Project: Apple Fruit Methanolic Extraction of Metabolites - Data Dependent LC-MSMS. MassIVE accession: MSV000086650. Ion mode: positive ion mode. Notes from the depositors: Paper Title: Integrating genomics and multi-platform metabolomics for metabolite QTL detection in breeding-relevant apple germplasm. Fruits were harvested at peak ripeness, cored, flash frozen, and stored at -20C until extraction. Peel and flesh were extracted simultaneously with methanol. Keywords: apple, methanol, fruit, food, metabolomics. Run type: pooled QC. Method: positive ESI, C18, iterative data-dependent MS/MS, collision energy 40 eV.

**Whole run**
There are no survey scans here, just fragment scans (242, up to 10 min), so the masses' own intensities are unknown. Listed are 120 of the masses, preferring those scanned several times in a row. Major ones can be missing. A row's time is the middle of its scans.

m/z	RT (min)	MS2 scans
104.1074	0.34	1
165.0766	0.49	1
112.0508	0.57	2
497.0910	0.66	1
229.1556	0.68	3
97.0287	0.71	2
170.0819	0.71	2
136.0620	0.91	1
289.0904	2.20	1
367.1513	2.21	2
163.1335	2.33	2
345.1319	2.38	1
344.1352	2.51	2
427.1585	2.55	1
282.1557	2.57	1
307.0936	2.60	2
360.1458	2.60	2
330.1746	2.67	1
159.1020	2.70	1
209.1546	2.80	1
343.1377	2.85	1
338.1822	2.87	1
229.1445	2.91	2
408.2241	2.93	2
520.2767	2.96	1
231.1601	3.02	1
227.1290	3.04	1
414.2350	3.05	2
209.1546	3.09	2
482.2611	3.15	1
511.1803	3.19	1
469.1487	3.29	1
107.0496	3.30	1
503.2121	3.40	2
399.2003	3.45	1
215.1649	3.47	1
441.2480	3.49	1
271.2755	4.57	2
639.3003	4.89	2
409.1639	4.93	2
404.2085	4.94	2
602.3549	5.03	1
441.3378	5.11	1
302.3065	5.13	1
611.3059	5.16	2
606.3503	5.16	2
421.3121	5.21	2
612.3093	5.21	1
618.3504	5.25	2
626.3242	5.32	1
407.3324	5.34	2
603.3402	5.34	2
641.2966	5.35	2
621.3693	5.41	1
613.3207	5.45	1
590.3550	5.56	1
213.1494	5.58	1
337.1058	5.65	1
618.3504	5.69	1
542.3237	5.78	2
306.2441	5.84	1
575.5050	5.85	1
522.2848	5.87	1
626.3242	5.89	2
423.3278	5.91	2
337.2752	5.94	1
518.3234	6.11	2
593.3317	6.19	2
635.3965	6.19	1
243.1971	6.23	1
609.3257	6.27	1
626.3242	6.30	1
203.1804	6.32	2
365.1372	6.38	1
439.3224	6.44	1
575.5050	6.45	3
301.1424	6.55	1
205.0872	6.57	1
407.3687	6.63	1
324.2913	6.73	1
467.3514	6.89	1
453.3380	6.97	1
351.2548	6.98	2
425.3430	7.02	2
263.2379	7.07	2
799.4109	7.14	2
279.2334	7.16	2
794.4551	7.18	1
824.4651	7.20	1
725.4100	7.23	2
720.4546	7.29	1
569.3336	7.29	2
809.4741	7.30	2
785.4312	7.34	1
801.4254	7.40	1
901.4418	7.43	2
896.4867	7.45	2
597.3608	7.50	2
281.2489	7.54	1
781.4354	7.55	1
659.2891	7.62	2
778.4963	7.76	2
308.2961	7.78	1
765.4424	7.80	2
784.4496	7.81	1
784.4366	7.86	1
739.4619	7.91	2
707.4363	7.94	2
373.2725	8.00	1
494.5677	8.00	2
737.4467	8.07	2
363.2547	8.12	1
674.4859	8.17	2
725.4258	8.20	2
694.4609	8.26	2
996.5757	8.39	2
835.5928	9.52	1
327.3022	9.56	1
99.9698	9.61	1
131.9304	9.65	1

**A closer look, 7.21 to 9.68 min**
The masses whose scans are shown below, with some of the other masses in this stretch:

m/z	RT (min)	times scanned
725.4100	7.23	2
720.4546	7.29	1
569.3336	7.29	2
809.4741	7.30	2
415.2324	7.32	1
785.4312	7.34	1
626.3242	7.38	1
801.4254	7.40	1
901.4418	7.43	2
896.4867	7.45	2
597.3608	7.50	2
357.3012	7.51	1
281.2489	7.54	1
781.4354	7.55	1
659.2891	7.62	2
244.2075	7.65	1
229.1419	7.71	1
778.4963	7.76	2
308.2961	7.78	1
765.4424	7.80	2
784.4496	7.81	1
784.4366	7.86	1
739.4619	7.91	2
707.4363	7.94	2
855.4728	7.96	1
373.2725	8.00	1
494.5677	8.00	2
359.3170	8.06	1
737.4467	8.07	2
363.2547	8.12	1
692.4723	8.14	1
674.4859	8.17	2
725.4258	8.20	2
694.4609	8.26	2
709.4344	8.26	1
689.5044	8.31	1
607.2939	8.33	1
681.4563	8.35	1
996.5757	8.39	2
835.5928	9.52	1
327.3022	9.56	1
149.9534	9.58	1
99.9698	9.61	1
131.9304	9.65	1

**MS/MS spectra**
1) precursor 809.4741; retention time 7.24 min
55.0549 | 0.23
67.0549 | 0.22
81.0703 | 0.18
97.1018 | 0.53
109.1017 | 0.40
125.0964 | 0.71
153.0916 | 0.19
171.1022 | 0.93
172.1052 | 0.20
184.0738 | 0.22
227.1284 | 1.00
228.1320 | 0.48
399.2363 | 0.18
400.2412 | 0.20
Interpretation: Low-mass fragments fit 109.1017 C8H13+, 97.1018 C7H13+, 81.0703 C6H9+, 67.0549 C5H7+, 55.0549 C4H7+.

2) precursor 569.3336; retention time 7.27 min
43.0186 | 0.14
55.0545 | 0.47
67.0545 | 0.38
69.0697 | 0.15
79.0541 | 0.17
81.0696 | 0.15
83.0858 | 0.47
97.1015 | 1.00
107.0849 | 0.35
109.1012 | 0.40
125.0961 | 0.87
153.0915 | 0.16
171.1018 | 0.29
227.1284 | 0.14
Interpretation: Tentative formulas, best first: C30H49O10+, score 0.53. If C30H49O10+: peaks explained: 125.0961 C8H13O+, 97.1015 C7H13+, 55.0545 C4H7+.

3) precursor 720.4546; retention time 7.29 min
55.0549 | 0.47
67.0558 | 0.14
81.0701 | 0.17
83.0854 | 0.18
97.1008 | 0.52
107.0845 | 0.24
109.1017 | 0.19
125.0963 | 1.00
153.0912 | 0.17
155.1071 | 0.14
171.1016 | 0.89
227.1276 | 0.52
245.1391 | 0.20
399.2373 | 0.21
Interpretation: Low-mass fragments fit 109.1017 C8H13+, 97.1008 C7H13+, 83.0854 C6H11+, 81.0701 C6H9+, 55.0549 C4H7+. Tentative formulas, best first: C36H66NO13+, score 0.12.

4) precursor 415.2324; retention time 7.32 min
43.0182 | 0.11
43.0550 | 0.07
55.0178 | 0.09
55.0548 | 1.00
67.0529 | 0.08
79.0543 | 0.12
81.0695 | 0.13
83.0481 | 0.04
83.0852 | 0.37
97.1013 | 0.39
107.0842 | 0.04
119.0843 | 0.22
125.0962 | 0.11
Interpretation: Ion formula probably C21H35O8+. This scan alone may not settle the call. Estimated probability 0.82.

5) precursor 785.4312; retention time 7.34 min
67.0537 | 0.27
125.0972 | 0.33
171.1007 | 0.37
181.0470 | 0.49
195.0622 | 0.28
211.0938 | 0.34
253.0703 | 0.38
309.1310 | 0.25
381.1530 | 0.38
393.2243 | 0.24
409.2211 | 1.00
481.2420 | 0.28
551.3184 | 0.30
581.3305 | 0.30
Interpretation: Low-mass fragments fit 125.0972 C8H13O+, 67.0537 C5H7+.

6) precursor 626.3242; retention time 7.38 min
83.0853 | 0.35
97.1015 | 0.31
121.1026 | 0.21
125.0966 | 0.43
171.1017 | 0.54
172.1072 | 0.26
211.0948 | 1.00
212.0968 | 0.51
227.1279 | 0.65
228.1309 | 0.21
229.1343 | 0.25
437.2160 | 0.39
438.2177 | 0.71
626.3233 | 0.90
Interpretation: Low-mass fragments fit 125.0966 C8H13O+, 97.1015 C7H13+, 83.0853 C6H11+.

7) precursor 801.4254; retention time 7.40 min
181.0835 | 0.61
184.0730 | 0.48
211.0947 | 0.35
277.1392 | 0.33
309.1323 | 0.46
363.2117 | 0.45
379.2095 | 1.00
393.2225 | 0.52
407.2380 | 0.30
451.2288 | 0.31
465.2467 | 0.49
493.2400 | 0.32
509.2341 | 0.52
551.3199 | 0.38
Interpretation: Not annotated.

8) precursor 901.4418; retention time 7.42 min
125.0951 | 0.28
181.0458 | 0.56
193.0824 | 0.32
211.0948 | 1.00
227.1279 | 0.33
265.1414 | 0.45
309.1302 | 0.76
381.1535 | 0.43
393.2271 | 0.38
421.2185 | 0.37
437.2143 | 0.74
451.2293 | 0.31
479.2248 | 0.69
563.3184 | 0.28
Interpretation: No confident match or formula.

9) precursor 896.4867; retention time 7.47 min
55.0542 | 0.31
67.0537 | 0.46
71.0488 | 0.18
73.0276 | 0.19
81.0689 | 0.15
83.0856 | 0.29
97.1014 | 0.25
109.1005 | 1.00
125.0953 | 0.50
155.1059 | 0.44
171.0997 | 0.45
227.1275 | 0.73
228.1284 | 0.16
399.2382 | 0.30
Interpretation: Low-mass fragments fit 97.1014 C7H13+, 83.0856 C6H11+, 73.0276 C3H5O2+, 67.0537 C5H7+, 55.0542 C4H7+.

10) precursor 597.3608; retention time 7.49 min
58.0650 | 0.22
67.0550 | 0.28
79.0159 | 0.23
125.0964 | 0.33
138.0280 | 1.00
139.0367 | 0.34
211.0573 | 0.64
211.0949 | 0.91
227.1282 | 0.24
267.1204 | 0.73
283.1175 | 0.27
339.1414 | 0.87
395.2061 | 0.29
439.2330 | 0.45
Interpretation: Low-mass fragments fit 67.0550 C5H7+, 58.0650 C3H8N+.

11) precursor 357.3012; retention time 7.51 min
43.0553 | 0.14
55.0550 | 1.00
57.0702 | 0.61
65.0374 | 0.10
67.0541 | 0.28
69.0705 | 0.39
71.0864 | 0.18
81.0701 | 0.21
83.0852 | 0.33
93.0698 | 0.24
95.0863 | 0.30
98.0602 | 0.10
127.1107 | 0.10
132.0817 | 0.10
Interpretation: Assigned ions: 95.0863 C7H11+, 83.0852 C6H11+, 69.0705 C5H9+, 67.0541 C5H7+, 57.0702 C4H9+, 55.0550 C4H7+. Composition C21H41O4+; not identified further. Estimated probability 0.99. Likely class: Glycerolipids.

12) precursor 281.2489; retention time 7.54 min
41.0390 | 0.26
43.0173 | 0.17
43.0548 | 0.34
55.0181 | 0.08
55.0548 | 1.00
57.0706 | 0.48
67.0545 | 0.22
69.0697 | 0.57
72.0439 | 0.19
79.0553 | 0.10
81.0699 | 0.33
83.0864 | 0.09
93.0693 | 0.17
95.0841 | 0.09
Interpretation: Assigned product ions: 69.0697 C5H9+, 55.0548 C4H7+. A weak lead: FA 18:2, C18H32O2, [M+H]+. Estimated probability 0.52.

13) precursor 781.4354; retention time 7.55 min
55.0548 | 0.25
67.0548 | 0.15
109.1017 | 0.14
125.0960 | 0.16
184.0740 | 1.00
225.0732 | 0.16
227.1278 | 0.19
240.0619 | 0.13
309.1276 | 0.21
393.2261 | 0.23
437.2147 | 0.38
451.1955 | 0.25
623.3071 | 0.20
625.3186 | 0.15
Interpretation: Low-mass fragments fit 109.1017 C8H13+, 67.0548 C5H7+, 55.0548 C4H7+.

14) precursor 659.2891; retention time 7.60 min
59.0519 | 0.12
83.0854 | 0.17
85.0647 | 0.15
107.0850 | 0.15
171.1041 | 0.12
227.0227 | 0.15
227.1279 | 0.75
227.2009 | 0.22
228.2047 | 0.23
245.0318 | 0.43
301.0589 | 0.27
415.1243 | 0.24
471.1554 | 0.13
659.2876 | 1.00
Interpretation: Tentatively CC(C)(C)c1ccc(OP2(=O)OCC3(CO2)COP(=O)(Oc2ccc(C(C)(C)C)cc2C(C)(C)C)OC3)c(C(C)(C)C)c1 (C33H50O8P2, [M+Na]+). This ion alone may not settle the call. Estimated probability 0.54.

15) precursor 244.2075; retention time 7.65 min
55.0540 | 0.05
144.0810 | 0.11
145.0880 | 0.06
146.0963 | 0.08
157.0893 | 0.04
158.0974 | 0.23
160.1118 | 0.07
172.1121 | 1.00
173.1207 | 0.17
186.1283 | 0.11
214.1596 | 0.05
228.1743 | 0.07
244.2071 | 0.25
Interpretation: Assigned ions: 172.1121 C12H14N+, 158.0974 C11H12N+. Composition C17H26N+; not identified further. Estimated probability 0.99.

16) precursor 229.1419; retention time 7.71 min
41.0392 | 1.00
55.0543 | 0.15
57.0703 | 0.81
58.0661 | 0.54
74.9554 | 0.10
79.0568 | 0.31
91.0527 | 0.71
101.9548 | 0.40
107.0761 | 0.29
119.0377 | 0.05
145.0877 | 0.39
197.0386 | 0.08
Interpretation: Low-mass fragments fit 58.0661 C3H8N+, 57.0703 C4H9+, 55.0543 C4H7+.

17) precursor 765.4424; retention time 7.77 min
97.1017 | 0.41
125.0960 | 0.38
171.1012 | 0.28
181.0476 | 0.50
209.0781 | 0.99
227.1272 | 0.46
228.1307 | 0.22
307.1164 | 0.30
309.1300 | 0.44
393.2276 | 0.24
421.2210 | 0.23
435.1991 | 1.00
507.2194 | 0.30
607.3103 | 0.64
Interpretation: Low-mass fragments fit 97.1017 C7H13+.

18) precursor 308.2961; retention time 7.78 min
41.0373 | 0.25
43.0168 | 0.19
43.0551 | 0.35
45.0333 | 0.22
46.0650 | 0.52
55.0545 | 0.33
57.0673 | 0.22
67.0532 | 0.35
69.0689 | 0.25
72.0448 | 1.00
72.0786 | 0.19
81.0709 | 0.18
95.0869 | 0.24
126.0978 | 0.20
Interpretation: Peaks explained: 72.0448 C3H6NO+, 46.0650 C2H8N+, 43.0551 C3H7+. A weak lead: FA 18:2 amide of dimethylamine, C20H37NO, [M+H]+. Estimated probability 0.58.

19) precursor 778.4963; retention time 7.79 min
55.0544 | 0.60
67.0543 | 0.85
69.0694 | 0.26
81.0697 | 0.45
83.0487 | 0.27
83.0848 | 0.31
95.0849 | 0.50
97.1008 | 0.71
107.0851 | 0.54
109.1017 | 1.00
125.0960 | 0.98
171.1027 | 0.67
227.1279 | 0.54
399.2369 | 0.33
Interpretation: Low-mass fragments fit 171.1027 C9H15O3+, 109.1017 C8H13+, 97.1008 C7H13+, 67.0543 C5H7+, 55.0544 C4H7+.

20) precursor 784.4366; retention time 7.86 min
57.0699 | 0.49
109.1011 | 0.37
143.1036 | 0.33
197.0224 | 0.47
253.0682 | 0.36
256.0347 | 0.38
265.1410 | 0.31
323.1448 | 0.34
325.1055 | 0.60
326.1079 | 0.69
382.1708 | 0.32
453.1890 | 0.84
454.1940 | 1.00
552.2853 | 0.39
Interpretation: Low-mass fragments fit 109.1011 C8H13+, 57.0699 C4H9+.

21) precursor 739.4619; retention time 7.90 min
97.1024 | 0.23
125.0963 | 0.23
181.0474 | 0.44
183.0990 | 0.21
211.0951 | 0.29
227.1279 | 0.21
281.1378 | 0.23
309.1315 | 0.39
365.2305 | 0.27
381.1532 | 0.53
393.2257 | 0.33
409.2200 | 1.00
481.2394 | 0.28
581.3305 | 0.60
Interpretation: Unassigned.

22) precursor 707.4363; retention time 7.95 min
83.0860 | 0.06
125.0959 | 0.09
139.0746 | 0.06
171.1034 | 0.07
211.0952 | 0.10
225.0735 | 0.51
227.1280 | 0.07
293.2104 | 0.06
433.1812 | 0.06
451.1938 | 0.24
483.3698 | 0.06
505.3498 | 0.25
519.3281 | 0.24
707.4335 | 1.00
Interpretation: Low-mass fragments fit 83.0860 C6H11+.

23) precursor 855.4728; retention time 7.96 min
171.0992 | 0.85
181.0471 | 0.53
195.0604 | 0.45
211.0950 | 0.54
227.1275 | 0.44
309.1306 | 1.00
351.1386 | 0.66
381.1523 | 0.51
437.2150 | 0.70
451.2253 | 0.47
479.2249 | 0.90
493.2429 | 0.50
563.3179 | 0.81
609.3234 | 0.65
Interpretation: No annotation.

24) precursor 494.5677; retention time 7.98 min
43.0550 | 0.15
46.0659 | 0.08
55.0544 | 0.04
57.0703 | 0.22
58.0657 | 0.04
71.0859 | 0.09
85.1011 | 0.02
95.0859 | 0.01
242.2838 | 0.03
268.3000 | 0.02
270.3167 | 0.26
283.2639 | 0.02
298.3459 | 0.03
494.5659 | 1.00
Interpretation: Assigned ions: 270.3167 C18H40N+, 71.0859 C5H11+, 57.0703 C4H9+, 43.0550 C3H7+. Composition C34H72N+; not identified further. Estimated probability 1.00. Likely class: Organonitrogen compounds.
Ranked candidates for C34H72N [M]+:
  Dihexadecyldimethylammonium, CCCCCCCCCCCCCCCC[N+](C)(C)CCCCCCCCCCCCCCCC (35%)
  something else (65%)

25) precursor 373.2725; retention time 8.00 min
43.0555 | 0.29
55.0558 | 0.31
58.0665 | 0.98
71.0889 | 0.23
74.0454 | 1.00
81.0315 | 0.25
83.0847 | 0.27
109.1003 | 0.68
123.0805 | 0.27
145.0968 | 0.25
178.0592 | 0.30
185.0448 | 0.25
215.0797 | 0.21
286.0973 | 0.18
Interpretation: Low-mass fragments fit 145.0968 C6H13N2O2+.

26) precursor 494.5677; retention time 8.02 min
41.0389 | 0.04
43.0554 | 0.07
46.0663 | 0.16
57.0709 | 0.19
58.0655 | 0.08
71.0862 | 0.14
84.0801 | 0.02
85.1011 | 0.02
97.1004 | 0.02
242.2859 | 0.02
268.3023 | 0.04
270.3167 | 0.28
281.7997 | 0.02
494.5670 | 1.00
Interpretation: Peaks explained: 270.3167 C18H40N+, 71.0862 C5H11+, 58.0655 C3H8N+, 57.0709 C4H9+. Composition C34H72N+; not identified further. Estimated probability 1.00. Likely class: Organonitrogen compounds.
Ranked candidates for C34H72N [M]+:
  Dihexadecyldimethylammonium, CCCCCCCCCCCCCCCC[N+](C)(C)CCCCCCCCCCCCCCCC (35%)
  something else (65%)

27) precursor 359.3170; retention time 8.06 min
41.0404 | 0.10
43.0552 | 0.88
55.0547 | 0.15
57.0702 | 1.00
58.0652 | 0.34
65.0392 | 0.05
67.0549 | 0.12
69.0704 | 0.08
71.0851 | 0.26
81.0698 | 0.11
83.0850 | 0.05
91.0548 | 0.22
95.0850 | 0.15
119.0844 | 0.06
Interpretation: Assigned ions: 57.0702 C4H9+, 43.0552 C3H7+. C21H43O4+; most likely C21H42O4 as [M+H]+. No structure assigned. Estimated probability 0.97. Likely class: Glycerolipids.

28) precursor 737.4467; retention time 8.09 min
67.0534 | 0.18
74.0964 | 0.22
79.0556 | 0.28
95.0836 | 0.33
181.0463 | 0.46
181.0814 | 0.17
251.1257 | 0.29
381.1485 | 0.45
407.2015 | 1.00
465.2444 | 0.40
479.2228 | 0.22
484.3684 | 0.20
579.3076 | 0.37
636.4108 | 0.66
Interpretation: Low-mass fragments fit 74.0964 C4H12N+.

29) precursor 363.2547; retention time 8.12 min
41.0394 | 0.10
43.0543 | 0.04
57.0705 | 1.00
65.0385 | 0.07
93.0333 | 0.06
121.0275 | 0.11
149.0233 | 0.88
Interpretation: Tentatively Diheptyl phthalate, CCCCCCCOC(=O)c1ccccc1C(=O)OCCCCCCC or a related isomer (C22H34O4, [M+H]+). Estimated probability 0.63. Likely class: Benzene and substituted derivatives.

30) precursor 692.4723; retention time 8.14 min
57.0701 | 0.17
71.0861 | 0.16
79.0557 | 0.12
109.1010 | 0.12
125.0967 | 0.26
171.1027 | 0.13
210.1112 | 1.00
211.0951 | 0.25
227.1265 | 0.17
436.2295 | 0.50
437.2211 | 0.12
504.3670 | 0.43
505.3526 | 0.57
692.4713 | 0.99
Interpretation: Peaks explained: 436.2295 C21H35NNaO7+, 210.1112 C9H17NNaO3+, 125.0967 C8H13O+. C37H67NNaO9+; most likely C37H67NO9 as [M+Na]+. No structure assigned. Estimated probability 0.94.
Ranked candidates for C37H67NO9 [M+Na]+:
  CCCCCCCCCCCCCCCC(=O)OCC(COC(=O)CCCCCCCC(N)=O)OC(=O)CCCCCCCC(=O)O (in silico) (13%)
  something else (87%)

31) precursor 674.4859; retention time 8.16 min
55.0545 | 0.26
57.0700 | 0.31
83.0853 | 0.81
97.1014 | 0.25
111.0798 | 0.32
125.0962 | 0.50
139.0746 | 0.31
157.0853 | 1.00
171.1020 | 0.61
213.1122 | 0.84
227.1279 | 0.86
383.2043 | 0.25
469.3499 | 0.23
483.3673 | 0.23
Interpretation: Fragments: 227.1279 C12H19O4+, 157.0853 C8H13O3+. Ion formula probably C36H68NO10+.

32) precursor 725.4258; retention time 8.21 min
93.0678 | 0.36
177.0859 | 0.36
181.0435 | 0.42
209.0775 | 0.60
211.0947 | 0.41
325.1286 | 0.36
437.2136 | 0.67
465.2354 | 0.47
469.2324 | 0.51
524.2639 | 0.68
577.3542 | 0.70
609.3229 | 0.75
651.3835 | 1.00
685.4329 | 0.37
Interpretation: Unassigned.

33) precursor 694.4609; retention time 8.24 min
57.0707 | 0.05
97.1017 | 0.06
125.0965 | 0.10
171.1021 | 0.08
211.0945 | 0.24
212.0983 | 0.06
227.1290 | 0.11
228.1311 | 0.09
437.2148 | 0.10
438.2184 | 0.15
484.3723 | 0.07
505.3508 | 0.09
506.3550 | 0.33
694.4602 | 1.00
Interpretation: Low-mass fragments fit 97.1017 C7H13+, 57.0707 C4H9+.

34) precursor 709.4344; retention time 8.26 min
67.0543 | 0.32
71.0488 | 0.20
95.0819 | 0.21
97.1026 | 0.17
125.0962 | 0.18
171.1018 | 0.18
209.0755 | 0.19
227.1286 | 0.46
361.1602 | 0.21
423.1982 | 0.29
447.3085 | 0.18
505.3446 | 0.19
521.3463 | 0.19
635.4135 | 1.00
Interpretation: Low-mass fragments fit 67.0543 C5H7+.

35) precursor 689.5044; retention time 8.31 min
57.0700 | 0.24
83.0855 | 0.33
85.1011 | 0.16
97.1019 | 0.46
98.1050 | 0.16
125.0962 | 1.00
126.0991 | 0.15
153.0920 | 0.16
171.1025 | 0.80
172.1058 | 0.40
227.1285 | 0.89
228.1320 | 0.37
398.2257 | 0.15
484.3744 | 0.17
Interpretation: Ion formula probably C37H70NO10+.

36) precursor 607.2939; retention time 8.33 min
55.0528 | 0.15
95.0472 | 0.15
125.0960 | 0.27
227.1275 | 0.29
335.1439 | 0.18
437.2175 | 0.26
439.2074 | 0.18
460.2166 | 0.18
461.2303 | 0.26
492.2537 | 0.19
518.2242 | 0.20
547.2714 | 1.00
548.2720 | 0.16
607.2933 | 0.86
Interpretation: Neutral losses: C2H4O2 to 547.2714. Fragment formulas: 547.2714 C34H35N4O3+, 437.2175 C24H29N4O4+, 227.1275 C12H19O4+, 125.0960 C8H13O+. Ion formula probably C36H39N4O5+. Estimated probability 0.53.

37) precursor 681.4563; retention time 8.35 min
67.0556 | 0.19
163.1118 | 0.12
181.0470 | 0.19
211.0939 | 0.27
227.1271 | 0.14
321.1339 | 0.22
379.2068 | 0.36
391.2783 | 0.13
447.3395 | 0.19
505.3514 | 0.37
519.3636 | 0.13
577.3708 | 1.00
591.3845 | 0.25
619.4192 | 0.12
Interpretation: No confident match or formula.

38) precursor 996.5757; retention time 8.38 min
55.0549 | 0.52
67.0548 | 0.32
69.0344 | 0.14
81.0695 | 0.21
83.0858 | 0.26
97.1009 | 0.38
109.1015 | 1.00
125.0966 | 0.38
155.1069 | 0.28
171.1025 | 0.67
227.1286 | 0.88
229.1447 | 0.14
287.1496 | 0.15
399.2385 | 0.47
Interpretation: Low-mass fragments fit 171.1025 C9H15O3+, 125.0966 C8H13O+, 109.1015 C8H13+, 97.1009 C7H13+, 55.0549 C4H7+.

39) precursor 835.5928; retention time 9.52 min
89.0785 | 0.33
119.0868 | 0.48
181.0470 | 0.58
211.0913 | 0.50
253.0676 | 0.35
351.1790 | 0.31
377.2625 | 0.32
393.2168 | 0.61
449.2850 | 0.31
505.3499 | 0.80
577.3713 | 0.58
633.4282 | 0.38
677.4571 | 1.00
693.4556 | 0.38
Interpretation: Low-mass fragments fit 119.0868 C9H11+.

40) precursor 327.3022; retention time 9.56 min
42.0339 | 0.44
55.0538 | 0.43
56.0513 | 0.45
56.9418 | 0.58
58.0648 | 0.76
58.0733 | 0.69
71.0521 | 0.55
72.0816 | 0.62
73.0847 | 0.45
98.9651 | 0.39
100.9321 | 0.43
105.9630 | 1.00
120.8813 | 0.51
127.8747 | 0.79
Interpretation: Ion formula probably C19H39N2O2+. This scan alone may not settle the call. Some main peaks are unassigned, so the spectrum may be mixed.

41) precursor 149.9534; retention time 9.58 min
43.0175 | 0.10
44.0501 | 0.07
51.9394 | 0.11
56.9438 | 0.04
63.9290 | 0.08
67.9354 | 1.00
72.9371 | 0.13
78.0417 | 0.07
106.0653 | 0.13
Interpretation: Likely inorganic or metal-containing ion. Estimated probability 0.65.

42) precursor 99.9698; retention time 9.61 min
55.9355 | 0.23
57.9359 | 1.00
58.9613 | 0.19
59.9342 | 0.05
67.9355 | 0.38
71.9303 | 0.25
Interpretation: Likely inorganic or metal-containing ion. Estimated probability 0.65.

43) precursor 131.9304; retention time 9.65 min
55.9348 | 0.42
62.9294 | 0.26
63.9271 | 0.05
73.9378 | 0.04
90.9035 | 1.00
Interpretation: Likely inorganic or metal-containing ion. Estimated probability 0.80.

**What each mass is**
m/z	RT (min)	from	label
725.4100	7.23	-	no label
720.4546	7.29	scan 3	no label
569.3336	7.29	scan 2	no label
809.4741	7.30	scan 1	no label
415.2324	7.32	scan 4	tentatively C21H35O8+
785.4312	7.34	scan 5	no label
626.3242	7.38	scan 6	no label
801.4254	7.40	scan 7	no label
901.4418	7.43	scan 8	no label
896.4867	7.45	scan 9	no label
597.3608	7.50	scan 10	no label
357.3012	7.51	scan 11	C21H41O4+
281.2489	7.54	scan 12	tentatively FA 18:2, C18H32O2 [M+H]+
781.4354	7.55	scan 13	no label
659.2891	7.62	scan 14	tentatively CC(C)(C)c1ccc(OP2(=O)OCC3(CO2)COP(=O)(Oc2ccc(C(C)(C)C)cc2C(C)(C)C)OC3)c(C(C)(C)C)c1, C33H50O8P2 [M+Na]+, usually a lab contaminant
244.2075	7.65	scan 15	C17H26N+
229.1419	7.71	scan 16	no label
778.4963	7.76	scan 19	no label
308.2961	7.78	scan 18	tentatively FA 18:2 amide of dimethylamine, C20H37NO [M+H]+
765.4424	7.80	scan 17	no label
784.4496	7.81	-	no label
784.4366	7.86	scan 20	no label
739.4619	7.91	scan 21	no label
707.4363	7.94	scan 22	no label
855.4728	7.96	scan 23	no label
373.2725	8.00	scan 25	no label
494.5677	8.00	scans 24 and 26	C34H72N+
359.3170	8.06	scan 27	probably C21H42O4 [M+H]+
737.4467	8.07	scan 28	no label
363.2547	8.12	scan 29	tentatively Diheptyl phthalate or an isomer, C22H34O4 [M+H]+, usually a lab contaminant
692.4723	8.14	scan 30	probably C37H67NO9 [M+Na]+
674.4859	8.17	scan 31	tentatively C36H68NO10+
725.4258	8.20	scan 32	no label
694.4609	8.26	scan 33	no label
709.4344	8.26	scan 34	no label
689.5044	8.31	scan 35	perhaps an isotope peak of C37H70NO10+
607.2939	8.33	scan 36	tentatively C36H39N4O5+
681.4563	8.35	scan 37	no label
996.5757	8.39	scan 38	no label
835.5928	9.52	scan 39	no label
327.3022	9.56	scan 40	tentatively C19H39N2O2+ (the spectrum may be mixed)
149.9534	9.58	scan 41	probably an inorganic or metal-containing ion
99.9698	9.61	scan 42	probably an inorganic or metal-containing ion
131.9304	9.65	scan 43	probably an inorganic or metal-containing ion